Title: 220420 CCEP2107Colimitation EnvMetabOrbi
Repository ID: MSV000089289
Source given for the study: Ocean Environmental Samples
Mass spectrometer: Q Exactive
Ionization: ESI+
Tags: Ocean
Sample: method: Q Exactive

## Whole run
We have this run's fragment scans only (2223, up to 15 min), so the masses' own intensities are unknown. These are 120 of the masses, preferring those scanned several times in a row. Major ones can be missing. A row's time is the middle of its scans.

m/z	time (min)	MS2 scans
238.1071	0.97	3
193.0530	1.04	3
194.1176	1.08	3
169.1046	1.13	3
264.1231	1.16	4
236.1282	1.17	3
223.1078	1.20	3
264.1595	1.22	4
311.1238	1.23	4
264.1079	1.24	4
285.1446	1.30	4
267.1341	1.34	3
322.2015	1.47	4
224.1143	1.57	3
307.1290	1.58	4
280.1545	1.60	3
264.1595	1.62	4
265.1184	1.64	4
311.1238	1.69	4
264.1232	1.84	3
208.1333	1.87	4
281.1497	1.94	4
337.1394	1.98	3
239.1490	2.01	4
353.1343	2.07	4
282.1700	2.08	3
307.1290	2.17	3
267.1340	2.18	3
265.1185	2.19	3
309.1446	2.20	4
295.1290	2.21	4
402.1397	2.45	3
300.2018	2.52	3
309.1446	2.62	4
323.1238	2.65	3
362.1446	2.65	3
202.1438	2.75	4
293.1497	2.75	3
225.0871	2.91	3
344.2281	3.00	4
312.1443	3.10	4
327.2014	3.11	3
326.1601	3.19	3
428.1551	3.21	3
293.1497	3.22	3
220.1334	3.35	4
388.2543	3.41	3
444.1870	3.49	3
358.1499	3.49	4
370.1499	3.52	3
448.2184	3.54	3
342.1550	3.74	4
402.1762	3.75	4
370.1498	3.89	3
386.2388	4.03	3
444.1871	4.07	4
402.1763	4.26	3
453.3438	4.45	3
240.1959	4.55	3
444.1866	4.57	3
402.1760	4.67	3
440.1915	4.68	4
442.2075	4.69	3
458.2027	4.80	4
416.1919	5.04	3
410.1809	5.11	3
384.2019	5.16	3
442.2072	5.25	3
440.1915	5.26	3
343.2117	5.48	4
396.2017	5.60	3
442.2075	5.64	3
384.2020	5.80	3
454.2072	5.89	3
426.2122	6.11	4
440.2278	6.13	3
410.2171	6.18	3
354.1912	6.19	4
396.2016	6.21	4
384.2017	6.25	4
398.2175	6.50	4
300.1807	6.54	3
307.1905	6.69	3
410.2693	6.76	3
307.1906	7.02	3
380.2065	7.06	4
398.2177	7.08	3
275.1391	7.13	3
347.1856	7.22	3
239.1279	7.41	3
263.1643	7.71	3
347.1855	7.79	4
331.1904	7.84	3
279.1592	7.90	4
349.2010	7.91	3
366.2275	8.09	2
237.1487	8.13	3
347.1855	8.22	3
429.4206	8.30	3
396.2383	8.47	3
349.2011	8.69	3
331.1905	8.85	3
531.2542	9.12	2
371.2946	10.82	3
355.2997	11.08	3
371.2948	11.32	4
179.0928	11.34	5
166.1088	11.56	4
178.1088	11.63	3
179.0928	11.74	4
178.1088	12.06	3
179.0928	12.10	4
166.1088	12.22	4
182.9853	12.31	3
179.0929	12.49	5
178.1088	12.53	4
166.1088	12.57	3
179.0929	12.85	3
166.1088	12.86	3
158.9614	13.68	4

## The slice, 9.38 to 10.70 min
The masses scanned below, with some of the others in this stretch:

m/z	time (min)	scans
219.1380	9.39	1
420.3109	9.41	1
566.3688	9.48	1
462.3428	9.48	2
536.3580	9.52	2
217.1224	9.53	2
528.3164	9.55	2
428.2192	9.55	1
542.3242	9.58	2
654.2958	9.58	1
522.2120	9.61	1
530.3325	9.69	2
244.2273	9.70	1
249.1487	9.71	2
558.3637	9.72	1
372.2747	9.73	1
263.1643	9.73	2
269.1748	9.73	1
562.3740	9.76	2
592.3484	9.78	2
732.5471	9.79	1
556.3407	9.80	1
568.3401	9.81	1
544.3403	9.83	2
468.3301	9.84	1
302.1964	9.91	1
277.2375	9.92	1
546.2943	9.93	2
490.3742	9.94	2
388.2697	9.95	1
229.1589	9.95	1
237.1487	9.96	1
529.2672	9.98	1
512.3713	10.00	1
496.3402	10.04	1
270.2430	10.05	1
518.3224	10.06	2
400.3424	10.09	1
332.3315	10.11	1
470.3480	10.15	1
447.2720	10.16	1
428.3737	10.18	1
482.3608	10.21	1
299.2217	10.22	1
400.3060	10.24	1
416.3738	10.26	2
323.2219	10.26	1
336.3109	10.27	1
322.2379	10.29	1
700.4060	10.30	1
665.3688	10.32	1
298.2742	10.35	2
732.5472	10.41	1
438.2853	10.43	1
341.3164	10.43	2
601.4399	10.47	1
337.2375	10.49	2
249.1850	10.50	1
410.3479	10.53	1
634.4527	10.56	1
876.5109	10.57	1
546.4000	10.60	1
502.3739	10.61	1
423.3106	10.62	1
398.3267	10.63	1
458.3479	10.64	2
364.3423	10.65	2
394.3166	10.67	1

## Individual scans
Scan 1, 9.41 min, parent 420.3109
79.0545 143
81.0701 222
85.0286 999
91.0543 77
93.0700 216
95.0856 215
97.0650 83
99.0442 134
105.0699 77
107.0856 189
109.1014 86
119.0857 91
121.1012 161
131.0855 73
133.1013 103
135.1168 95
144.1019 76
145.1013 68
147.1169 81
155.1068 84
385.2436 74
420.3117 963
The ion is C25H42NO4+. Confidence 1.00. Likely class: Fatty Acyls.
Peaks:
420.3117 precursor
155.1068 C9H15O2+
147.1169 C11H15+
145.1013 C11H13+
144.1019 C7H14NO2+
135.1168 C10H15+
133.1013 C10H13+
131.0855 C10H11+
121.1012 C9H13+
119.0857 C9H11+
109.1014 C8H13+
107.0856 C8H11+
105.0699 C8H9+
99.0442 C5H7O2+
97.0650 C6H9O+
95.0856 C7H11+
93.0700 C7H9+
91.0543 C7H7+
85.0286 C4H5O2+
81.0701 C6H9+
79.0545 C6H7+

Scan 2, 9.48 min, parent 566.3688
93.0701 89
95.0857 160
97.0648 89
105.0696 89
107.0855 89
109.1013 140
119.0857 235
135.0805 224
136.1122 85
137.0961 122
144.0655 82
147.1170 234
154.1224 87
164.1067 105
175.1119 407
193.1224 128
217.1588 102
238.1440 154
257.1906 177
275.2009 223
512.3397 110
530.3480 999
The ion is C31H52NO8+. Confidence 0.96.
Peaks:
530.3480 C31H48NO6+
275.2009 C18H27O2+
257.1906 C18H25O+
238.1440 C13H20NO3+
217.1588 C15H21O+
193.1224 C12H17O2+
175.1119 C12H15O+
164.1067 C10H14NO+
154.1224 C9H16NO+
147.1170 C11H15+
144.0655 C6H10NO3+
137.0961 C9H13O+
136.1122 C9H14N+
135.0805 C9H11O+
119.0857 C9H11+
109.1013 C8H13+
107.0855 C8H11+
105.0696 C8H9+
97.0648 C6H9O+
95.0857 C7H11+
93.0701 C7H9+

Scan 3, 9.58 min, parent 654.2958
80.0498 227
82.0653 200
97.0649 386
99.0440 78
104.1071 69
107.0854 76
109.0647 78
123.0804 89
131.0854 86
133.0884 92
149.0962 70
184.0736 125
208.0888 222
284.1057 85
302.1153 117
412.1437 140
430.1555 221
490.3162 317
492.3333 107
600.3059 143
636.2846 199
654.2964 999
Formula C37H43F3NO4P ([M+H]+), rings plus double bonds: 16. No structure assigned.
Peaks:
654.2964 precursor
636.2846 C37H42F3NO3P+
600.3059 C37H44FNO3P+
302.1153 C18H15F3N+
284.1057 C13H19NO4P+
184.0736 C5H15NO4P+
149.0962 C10H13O+
131.0854 C10H11+
123.0804 C8H11O+
109.0647 C7H9O+
107.0854 C8H11+
104.1071 C5H14NO+
97.0649 C6H9O+
82.0653 C5H8N+

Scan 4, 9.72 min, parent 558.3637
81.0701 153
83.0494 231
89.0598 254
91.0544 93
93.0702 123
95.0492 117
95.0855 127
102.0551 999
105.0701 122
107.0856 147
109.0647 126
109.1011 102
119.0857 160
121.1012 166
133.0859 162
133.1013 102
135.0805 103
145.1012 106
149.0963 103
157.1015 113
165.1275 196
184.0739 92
Tentative composition C29H52NO9+. Confidence 0.82.
Peaks:
165.1275 C11H17O+
157.1015 C12H13+
149.0963 C10H13O+
145.1012 C11H13+
135.0805 C9H11O+
133.1013 C10H13+
133.0859 C6H13O3+
121.1012 C9H13+
119.0857 C9H11+
109.1011 C8H13+
109.0647 C7H9O+
107.0856 C8H11+
105.0701 C8H9+
102.0551 C4H8NO2+
95.0855 C7H11+
95.0492 C6H7O+
93.0702 C7H9+
91.0544 C7H7+
89.0598 C4H9O2+
83.0494 C5H7O+
81.0701 C6H9+

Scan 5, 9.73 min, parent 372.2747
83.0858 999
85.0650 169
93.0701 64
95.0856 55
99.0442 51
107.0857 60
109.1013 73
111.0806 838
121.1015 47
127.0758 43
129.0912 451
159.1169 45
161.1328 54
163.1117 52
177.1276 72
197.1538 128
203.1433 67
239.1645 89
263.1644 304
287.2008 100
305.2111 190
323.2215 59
Likely formula C20H34O5 ([M+NH4]+, ion C20H38NO5+). Confidence 0.83.
Structure candidates for C20H34O5 [M+NH4]+, most likely first:
CCC1OC(=O)C(C)C(O)C(C)C(O)C(C)CCC(=O)C(C)=CC1C 0.06
CCC1OC(=O)C(C)=CC(C)C(O)C(C)CCC(=O)C(C)C(O)C1C 0.05
not listed 0.89
Peaks:
323.2215 C19H31O4+
305.2111 C19H29O3+
287.2008 C19H27O2+
239.1645 C14H23O3+
203.1433 C14H19O+
197.1538 C12H21O2+
177.1276 C12H17O+
163.1117 C11H15O+
161.1328 C12H17+
159.1169 C12H15+
129.0912 C7H13O2+
127.0758 C7H11O2+
121.1015 C9H13+
111.0806 C7H11O+
109.1013 C8H13+
107.0857 C8H11+
99.0442 C5H7O2+
95.0856 C7H11+
93.0701 C7H9+
85.0650 C5H9O+
83.0858 C6H11+

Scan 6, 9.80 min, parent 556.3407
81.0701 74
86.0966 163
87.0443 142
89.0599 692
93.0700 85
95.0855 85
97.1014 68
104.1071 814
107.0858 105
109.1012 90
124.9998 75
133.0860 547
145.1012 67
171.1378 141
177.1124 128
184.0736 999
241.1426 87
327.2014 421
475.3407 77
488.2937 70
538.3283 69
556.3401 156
Level 3: LPC 21:5 | C29H50NO7P | [M+H]+.
Peaks:
556.3401 precursor
538.3283 C29H49NO6P+
488.2937 C28H43NO4P+
184.0736 C5H15NO4P+
171.1378 C10H19O2+
145.1012 C11H13+
124.9998 C2H6O4P+
109.1012 C8H13+
107.0858 C8H11+
104.1071 C5H14NO+
97.1014 C7H13+
95.0855 C7H11+
93.0700 C7H9+
87.0443 C4H7O2+
86.0966 C5H12N+
81.0701 C6H9+

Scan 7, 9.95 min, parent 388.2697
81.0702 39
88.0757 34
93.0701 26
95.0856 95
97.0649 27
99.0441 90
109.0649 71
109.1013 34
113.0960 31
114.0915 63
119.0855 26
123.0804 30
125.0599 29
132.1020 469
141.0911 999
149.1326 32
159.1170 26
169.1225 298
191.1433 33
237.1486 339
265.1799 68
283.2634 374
The ion is C20H38NO6+. Confidence 0.96.
Peaks:
283.2634 C18H35O2+
169.1225 C10H17O2+
141.0911 C8H13O2+
109.0649 C7H9O+
99.0441 C5H7O2+
95.0856 C7H11+

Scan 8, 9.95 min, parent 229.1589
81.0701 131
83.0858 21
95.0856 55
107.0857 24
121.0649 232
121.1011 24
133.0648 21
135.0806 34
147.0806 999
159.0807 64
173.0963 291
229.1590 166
The ion is C16H21O+. Confidence 1.00.
Peaks:
229.1590 precursor
173.0963 C12H13O+
159.0807 C11H11O+
147.0806 C10H11O+
121.0649 C8H9O+
95.0856 C7H11+
81.0701 C6H9+

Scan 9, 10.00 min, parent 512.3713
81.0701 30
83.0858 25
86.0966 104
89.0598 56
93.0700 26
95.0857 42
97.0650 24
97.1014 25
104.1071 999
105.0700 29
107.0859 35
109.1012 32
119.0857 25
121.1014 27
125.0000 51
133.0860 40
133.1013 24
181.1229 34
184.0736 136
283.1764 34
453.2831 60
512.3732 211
Likely formula C25H54NO7P ([M+H]+, ion C25H55NO7P+). Confidence 0.92. Likely class: Glycerophospholipids.
Structure candidates for C25H54NO7P [M+H]+, most likely first:
1-O-(2-methoxyhexadecyl)-glycerol-3-phosphocholine, CCCCCCCCCCCCCCC(COCC(O)COP(=O)([O-])OCC[N+](C)(C)C)OC 0.24
not listed 0.76
Peaks:
512.3732 precursor
184.0736 C5H15NO4P+
125.0000 C2H6O4P+
104.1071 C5H14NO+
95.0857 C7H11+
86.0966 C5H12N+

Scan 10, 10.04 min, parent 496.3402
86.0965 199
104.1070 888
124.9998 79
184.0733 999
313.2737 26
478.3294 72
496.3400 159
LPC 16:0, C24H50NO7P, [M+H]+; lysophosphatidylcholine by its class-specific fragments.
Peaks:
496.3400 precursor
478.3294 C24H49NO6P+
184.0733 C5H15NO4P+
124.9998 C2H6O4P+
104.1070 C5H14NO+
86.0965 C5H12N+

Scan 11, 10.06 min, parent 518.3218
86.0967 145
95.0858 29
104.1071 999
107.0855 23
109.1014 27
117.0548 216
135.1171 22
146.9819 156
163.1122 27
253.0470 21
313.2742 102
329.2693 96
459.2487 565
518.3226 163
Comes out with scan 10, and the two masses fit one molecule, C24H50NO7P, as [M+H]+ there and [M+Na]+ here. Tentative: LPC 16:0 (C24H50NO7P, [M+Na]+). Branching and the place of the chain on the backbone are not determined. (lysophosphatidylcholine).
Peaks:
518.3226 precursor
459.2487 C21H41NaO7P+
313.2742 C19H37O3+
146.9819 C2H5NaO4P+
109.1014 C8H13+
104.1071 C5H14NO+
95.0858 C7H11+
86.0967 C5H12N+

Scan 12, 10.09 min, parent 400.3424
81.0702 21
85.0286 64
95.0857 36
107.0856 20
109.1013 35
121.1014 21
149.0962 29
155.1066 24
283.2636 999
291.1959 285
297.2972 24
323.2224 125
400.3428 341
The ion is C23H46NO4+. Confidence 0.93.
Peaks:
400.3428 precursor
283.2636 C18H35O2+
85.0286 C4H5O2+

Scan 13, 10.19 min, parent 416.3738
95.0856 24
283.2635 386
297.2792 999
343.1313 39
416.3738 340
The ion is C24H50NO4+. Confidence 0.98. Likely class: Fatty Acyls.
Peaks:
416.3738 precursor
297.2792 C19H37O2+
283.2635 C18H35O2+

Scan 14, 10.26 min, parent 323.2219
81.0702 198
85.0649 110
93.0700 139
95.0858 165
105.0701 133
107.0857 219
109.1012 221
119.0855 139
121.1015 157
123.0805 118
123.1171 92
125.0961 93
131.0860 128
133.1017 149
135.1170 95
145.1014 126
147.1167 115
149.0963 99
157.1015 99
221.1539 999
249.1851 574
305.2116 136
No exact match. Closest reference: Walleminone, C=C1CC(O)C(O)C(C)C(=O)CC2C1CC2(C)C ([M+H-H2O]+ 235.1693), shifted by +88.0524 (+C4H8O2). That gives C19H31O4+. The scaffold is a hypothesis.
Peaks:
305.2116 C19H29O3+
249.1851 C16H25O2+
221.1539 C14H21O2+
157.1015 C12H13+
147.1167 C11H15+
145.1014 C11H13+
135.1170 C10H15+
133.1017 C10H13+
131.0860 C10H11+
123.1171 C9H15+
123.0805 C8H11O+
121.1015 C9H13+
119.0855 C9H11+
109.1012 C8H13+
107.0857 C8H11+
105.0701 C8H9+
95.0858 C7H11+
93.0700 C7H9+
81.0702 C6H9+

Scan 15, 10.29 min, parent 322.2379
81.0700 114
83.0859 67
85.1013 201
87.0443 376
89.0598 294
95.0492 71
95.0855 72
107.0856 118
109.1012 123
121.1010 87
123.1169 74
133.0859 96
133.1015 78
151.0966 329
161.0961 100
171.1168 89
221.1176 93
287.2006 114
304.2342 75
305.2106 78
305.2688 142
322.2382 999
Likely formula C19H28O3 ([M+NH4]+, ion C19H32NO3+). Confidence 0.94.
Peaks:
322.2382 precursor
305.2106 C19H29O3+
287.2006 C19H27O2+
221.1176 C13H17O3+
171.1168 C13H15+
161.0961 C11H13O+
133.1015 C10H13+
123.1169 C9H15+
121.1010 C9H13+
109.1012 C8H13+
107.0856 C8H11+
95.0855 C7H11+
95.0492 C6H7O+
87.0443 C4H7O2+
85.1013 C6H13+
83.0859 C6H11+
81.0700 C6H9+

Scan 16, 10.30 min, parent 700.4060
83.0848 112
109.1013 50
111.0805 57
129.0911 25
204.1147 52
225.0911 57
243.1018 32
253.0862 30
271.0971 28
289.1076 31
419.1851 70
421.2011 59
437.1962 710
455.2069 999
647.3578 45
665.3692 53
Likely formula C39H54O10 ([M+NH4]+, ion C39H58NO10+). Confidence 0.91.
Peaks:
665.3692 C39H53O9+
647.3578 C39H51O8+
455.2069 C26H31O7+
437.1962 C26H29O6+
421.2011 C26H29O5+
225.0911 C15H13O2+
111.0805 C7H11O+
109.1013 C8H13+
83.0848 C6H11+

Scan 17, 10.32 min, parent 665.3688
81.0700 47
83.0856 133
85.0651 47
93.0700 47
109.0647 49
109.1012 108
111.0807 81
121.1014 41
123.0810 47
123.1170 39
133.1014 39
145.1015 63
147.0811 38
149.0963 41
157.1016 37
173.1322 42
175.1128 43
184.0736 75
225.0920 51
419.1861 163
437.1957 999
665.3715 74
Elutes with scan 16, and together they fit one molecule, C39H54O10, as [M+NH4]+ there and [M+H-H2O]+ here. Going by this scan only: Formula candidates: C39H53O9+ 0.78. If right, neutral C39H52O9, [M+H]+. Assuming C39H53O9+: assigned ions: 437.1957 C26H29O6+, 419.1861 C26H27O5+, 225.0920 C15H13O2+, 175.1128 C12H15O+, 173.1322 C13H17+, 149.0963 C10H13O+, 145.1015 C11H13+, 123.0810 C8H11O+, 121.1014 C9H13+, 111.0807 C7H11O+, 109.1012 C8H13+, 109.0647 C7H9O+, 93.0700 C7H9+, 85.0651 C5H9O+, 83.0856 C6H11+, 81.0700 C6H9+. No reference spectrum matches.

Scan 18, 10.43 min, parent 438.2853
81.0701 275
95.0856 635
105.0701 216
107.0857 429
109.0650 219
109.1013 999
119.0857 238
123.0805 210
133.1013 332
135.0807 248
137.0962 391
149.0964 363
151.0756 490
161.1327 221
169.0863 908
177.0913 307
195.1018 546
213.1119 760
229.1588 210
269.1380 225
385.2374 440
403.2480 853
The ion is C24H40NO6+. Confidence 1.00.
Peaks:
403.2480 C24H35O5+
385.2374 C24H33O4+
269.1380 C14H21O5+
229.1588 C16H21O+
213.1119 C11H17O4+
195.1018 C11H15O3+
177.0913 C11H13O2+
169.0863 C9H13O3+
161.1327 C12H17+
151.0756 C9H11O2+
149.0964 C10H13O+
137.0962 C9H13O+
135.0807 C9H11O+
133.1013 C10H13+
123.0805 C8H11O+
119.0857 C9H11+
109.1013 C8H13+
109.0650 C7H9O+
107.0857 C8H11+
105.0701 C8H9+
95.0856 C7H11+
81.0701 C6H9+

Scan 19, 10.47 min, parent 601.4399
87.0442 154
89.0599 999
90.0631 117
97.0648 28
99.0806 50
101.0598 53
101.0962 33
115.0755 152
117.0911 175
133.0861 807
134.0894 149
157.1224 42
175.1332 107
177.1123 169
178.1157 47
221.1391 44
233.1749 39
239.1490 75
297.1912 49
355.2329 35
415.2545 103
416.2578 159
By mass alone: 133.0861 C6H13O3+, 117.0911 C6H13O2+, 115.0755 C6H11O2+, 101.0598 C5H9O2+, 99.0806 C6H11O+, 89.0599 C4H9O2+, 87.0442 C4H7O2+. Often a marker: 133.0861 (polyethylene glycol unit), 89.0599 (polyethylene glycol unit); isomers are possible. No confident formula. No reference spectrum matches.

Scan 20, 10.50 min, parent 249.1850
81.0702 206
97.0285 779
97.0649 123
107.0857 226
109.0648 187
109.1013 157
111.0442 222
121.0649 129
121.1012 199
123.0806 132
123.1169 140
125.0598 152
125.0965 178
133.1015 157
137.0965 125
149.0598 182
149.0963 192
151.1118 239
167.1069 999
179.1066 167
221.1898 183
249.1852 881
Tentative composition C16H25O2+. Confidence 0.84.
Peaks:
249.1852 precursor
221.1898 C15H25O+
179.1066 C11H15O2+
167.1069 C10H15O2+
151.1118 C10H15O+
149.0963 C10H13O+
149.0598 C9H9O2+
137.0965 C9H13O+
133.1015 C10H13+
125.0965 C8H13O+
125.0598 C7H9O2+
123.1169 C9H15+
123.0806 C8H11O+
121.1012 C9H13+
121.0649 C8H9O+
111.0442 C6H7O2+
109.1013 C8H13+
109.0648 C7H9O+
107.0857 C8H11+
97.0649 C6H9O+
97.0285 C5H5O2+
81.0702 C6H9+

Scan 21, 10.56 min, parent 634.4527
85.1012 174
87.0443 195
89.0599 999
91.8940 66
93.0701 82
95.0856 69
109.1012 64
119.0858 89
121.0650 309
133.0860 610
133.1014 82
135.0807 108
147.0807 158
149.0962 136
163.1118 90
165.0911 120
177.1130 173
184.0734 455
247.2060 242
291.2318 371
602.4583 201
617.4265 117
Mass differences fit NH3 to 617.4265. By mass alone: 165.0911 C10H13O2+, 163.1118 C11H15O+, 149.0962 C10H13O+, 135.0807 C9H11O+, 133.1014 C10H13+, 133.0860 C6H13O3+, 121.0650 C8H9O+, 119.0858 C9H11+, 109.1012 C8H13+, 95.0856 C7H11+, 93.0701 C7H9+, 89.0599 C4H9O2+, 87.0443 C4H7O2+, 85.1012 C6H13+. Often a marker: 133.0860 (polyethylene glycol unit), 89.0599 (polyethylene glycol unit); isomers are possible. No confident formula. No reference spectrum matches.

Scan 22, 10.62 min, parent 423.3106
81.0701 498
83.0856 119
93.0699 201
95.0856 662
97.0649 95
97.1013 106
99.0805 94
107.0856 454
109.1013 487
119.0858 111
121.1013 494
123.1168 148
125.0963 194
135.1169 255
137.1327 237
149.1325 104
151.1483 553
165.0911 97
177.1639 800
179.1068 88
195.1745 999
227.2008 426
The ion is C25H43O5+. Confidence 0.99.
Peaks:
227.2008 C14H27O2+
195.1745 C13H23O+
179.1068 C11H15O2+
177.1639 C13H21+
165.0911 C10H13O2+
151.1483 C11H19+
149.1325 C11H17+
137.1327 C10H17+
135.1169 C10H15+
125.0963 C8H13O+
123.1168 C9H15+
121.1013 C9H13+
119.0858 C9H11+
109.1013 C8H13+
107.0856 C8H11+
99.0805 C6H11O+
97.1013 C7H13+
97.0649 C6H9O+
95.0856 C7H11+
93.0699 C7H9+
83.0856 C6H11+
81.0701 C6H9+

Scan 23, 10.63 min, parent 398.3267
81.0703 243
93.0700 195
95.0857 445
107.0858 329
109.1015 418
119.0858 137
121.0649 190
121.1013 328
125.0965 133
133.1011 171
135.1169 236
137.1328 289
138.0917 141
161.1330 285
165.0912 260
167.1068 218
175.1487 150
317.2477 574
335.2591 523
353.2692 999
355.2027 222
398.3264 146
The ion is C23H44NO4+. Confidence 0.96.
Peaks:
398.3264 precursor
353.2692 C21H37O4+
335.2591 C21H35O3+
317.2477 C21H33O2+
175.1487 C13H19+
167.1068 C10H15O2+
165.0912 C10H13O2+
161.1330 C12H17+
137.1328 C10H17+
135.1169 C10H15+
133.1011 C10H13+
125.0965 C8H13O+
121.1013 C9H13+
121.0649 C8H9O+
119.0858 C9H11+
109.1015 C8H13+
107.0858 C8H11+
95.0857 C7H11+
93.0700 C7H9+
81.0703 C6H9+

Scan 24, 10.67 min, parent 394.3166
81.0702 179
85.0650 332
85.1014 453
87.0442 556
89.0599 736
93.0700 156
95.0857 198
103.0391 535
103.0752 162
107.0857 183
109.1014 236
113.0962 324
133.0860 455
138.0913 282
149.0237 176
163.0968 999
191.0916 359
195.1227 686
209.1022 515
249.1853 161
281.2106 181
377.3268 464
The ion is C20H44NO6+. Confidence 0.99.
Peaks:
281.2106 C17H29O3+
209.1022 C8H17O6+
195.1227 C8H19O5+
191.0916 C8H15O5+
163.0968 C7H15O4+
133.0860 C6H13O3+
113.0962 C7H13O+
109.1014 C8H13+
107.0857 C8H11+
103.0752 C5H11O2+
103.0391 C4H7O3+
95.0857 C7H11+
93.0700 C7H9+
89.0599 C4H9O2+
87.0442 C4H7O2+
85.1014 C6H13+
85.0650 C5H9O+
81.0702 C6H9+

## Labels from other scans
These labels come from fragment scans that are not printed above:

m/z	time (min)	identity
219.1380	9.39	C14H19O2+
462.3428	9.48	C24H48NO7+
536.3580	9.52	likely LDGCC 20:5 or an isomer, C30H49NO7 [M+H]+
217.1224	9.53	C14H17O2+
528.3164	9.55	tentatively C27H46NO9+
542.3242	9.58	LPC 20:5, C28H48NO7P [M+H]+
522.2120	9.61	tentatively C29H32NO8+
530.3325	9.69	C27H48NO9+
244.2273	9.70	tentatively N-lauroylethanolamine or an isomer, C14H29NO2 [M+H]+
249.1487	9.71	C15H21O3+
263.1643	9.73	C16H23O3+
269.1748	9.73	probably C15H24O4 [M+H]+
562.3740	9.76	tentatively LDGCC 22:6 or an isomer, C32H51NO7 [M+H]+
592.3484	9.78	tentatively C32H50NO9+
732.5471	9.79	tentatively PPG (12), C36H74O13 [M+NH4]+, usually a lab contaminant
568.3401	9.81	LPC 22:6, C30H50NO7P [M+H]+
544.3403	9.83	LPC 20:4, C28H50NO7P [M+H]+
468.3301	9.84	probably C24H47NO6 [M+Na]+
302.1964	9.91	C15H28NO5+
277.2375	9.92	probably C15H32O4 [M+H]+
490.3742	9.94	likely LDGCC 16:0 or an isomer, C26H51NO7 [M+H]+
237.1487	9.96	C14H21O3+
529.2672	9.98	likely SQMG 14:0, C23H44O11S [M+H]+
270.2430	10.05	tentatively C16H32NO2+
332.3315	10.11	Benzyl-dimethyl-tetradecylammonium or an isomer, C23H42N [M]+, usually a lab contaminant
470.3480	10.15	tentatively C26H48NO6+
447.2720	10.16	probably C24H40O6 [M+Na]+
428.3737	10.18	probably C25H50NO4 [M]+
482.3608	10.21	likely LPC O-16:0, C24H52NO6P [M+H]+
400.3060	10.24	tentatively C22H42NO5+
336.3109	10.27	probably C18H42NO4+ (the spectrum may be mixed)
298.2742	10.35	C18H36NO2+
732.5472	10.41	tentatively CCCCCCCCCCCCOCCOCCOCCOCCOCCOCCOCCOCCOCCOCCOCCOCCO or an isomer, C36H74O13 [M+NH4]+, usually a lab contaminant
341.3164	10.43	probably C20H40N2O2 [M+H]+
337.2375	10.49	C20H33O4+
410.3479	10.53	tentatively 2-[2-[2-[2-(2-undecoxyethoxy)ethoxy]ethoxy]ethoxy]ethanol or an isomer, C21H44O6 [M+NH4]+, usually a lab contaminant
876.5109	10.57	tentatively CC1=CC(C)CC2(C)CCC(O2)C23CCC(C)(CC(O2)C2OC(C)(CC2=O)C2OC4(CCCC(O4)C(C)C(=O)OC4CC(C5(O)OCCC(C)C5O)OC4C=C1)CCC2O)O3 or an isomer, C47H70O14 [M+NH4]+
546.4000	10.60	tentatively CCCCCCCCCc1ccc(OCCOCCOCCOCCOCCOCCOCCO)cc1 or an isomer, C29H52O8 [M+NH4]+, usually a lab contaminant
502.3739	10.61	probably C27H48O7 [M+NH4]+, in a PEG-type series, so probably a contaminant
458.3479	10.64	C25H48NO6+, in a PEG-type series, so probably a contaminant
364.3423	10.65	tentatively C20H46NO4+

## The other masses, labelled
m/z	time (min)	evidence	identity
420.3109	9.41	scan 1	C25H42NO4+
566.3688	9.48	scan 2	C31H52NO8+
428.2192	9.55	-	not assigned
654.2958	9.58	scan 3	probably C37H43F3NO4P [M+H]+
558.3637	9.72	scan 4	tentatively C29H52NO9+
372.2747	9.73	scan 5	probably C20H34O5 [M+NH4]+
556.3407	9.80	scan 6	LPC 21:5, C29H50NO7P [M+H]+
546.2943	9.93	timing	probably [M+NH4]+ of the molecule that gives 529.2672 (likely SQMG 14:0)
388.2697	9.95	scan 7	C20H38NO6+
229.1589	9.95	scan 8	C16H21O+
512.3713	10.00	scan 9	probably C25H54NO7P [M+H]+
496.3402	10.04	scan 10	LPC 16:0, C24H50NO7P [M+H]+
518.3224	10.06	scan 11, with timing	probably [M+Na]+ of the molecule that gives 496.3402 (LPC 16:0)
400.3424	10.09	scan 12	C23H46NO4+
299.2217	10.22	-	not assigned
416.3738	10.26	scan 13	C24H50NO4+
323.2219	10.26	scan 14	C19H31O4+
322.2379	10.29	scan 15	probably C19H28O3 [M+NH4]+
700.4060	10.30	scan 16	probably C39H54O10 [M+NH4]+
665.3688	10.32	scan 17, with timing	probably [M+H-H2O]+ of the molecule that gives 700.4060 (C39H54O10)
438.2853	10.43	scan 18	C24H40NO6+
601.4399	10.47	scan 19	not assigned
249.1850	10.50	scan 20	tentatively C16H25O2+
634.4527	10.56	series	probably a PEG-type polymer or detergent, one of a series with steps of C2H4O
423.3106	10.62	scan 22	C25H43O5+
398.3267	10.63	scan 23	C23H44NO4+
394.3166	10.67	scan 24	C20H44NO6+

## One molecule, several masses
- At 9.98 min, 2 masses probably come from one molecule, likely SQMG 14:0 (C23H44O11S): 529.2672 [M+H]+ and 546.2943 [M+NH4]+.
- At 10.04 min, 2 masses probably come from one molecule, LPC 16:0 (C24H50NO7P): 496.3402 [M+H]+ and 518.3224 [M+Na]+.
- At 10.30 min, 2 masses probably come from one molecule, C39H54O10: 700.4060 [M+NH4]+ and 665.3688 [M+H-H2O]+.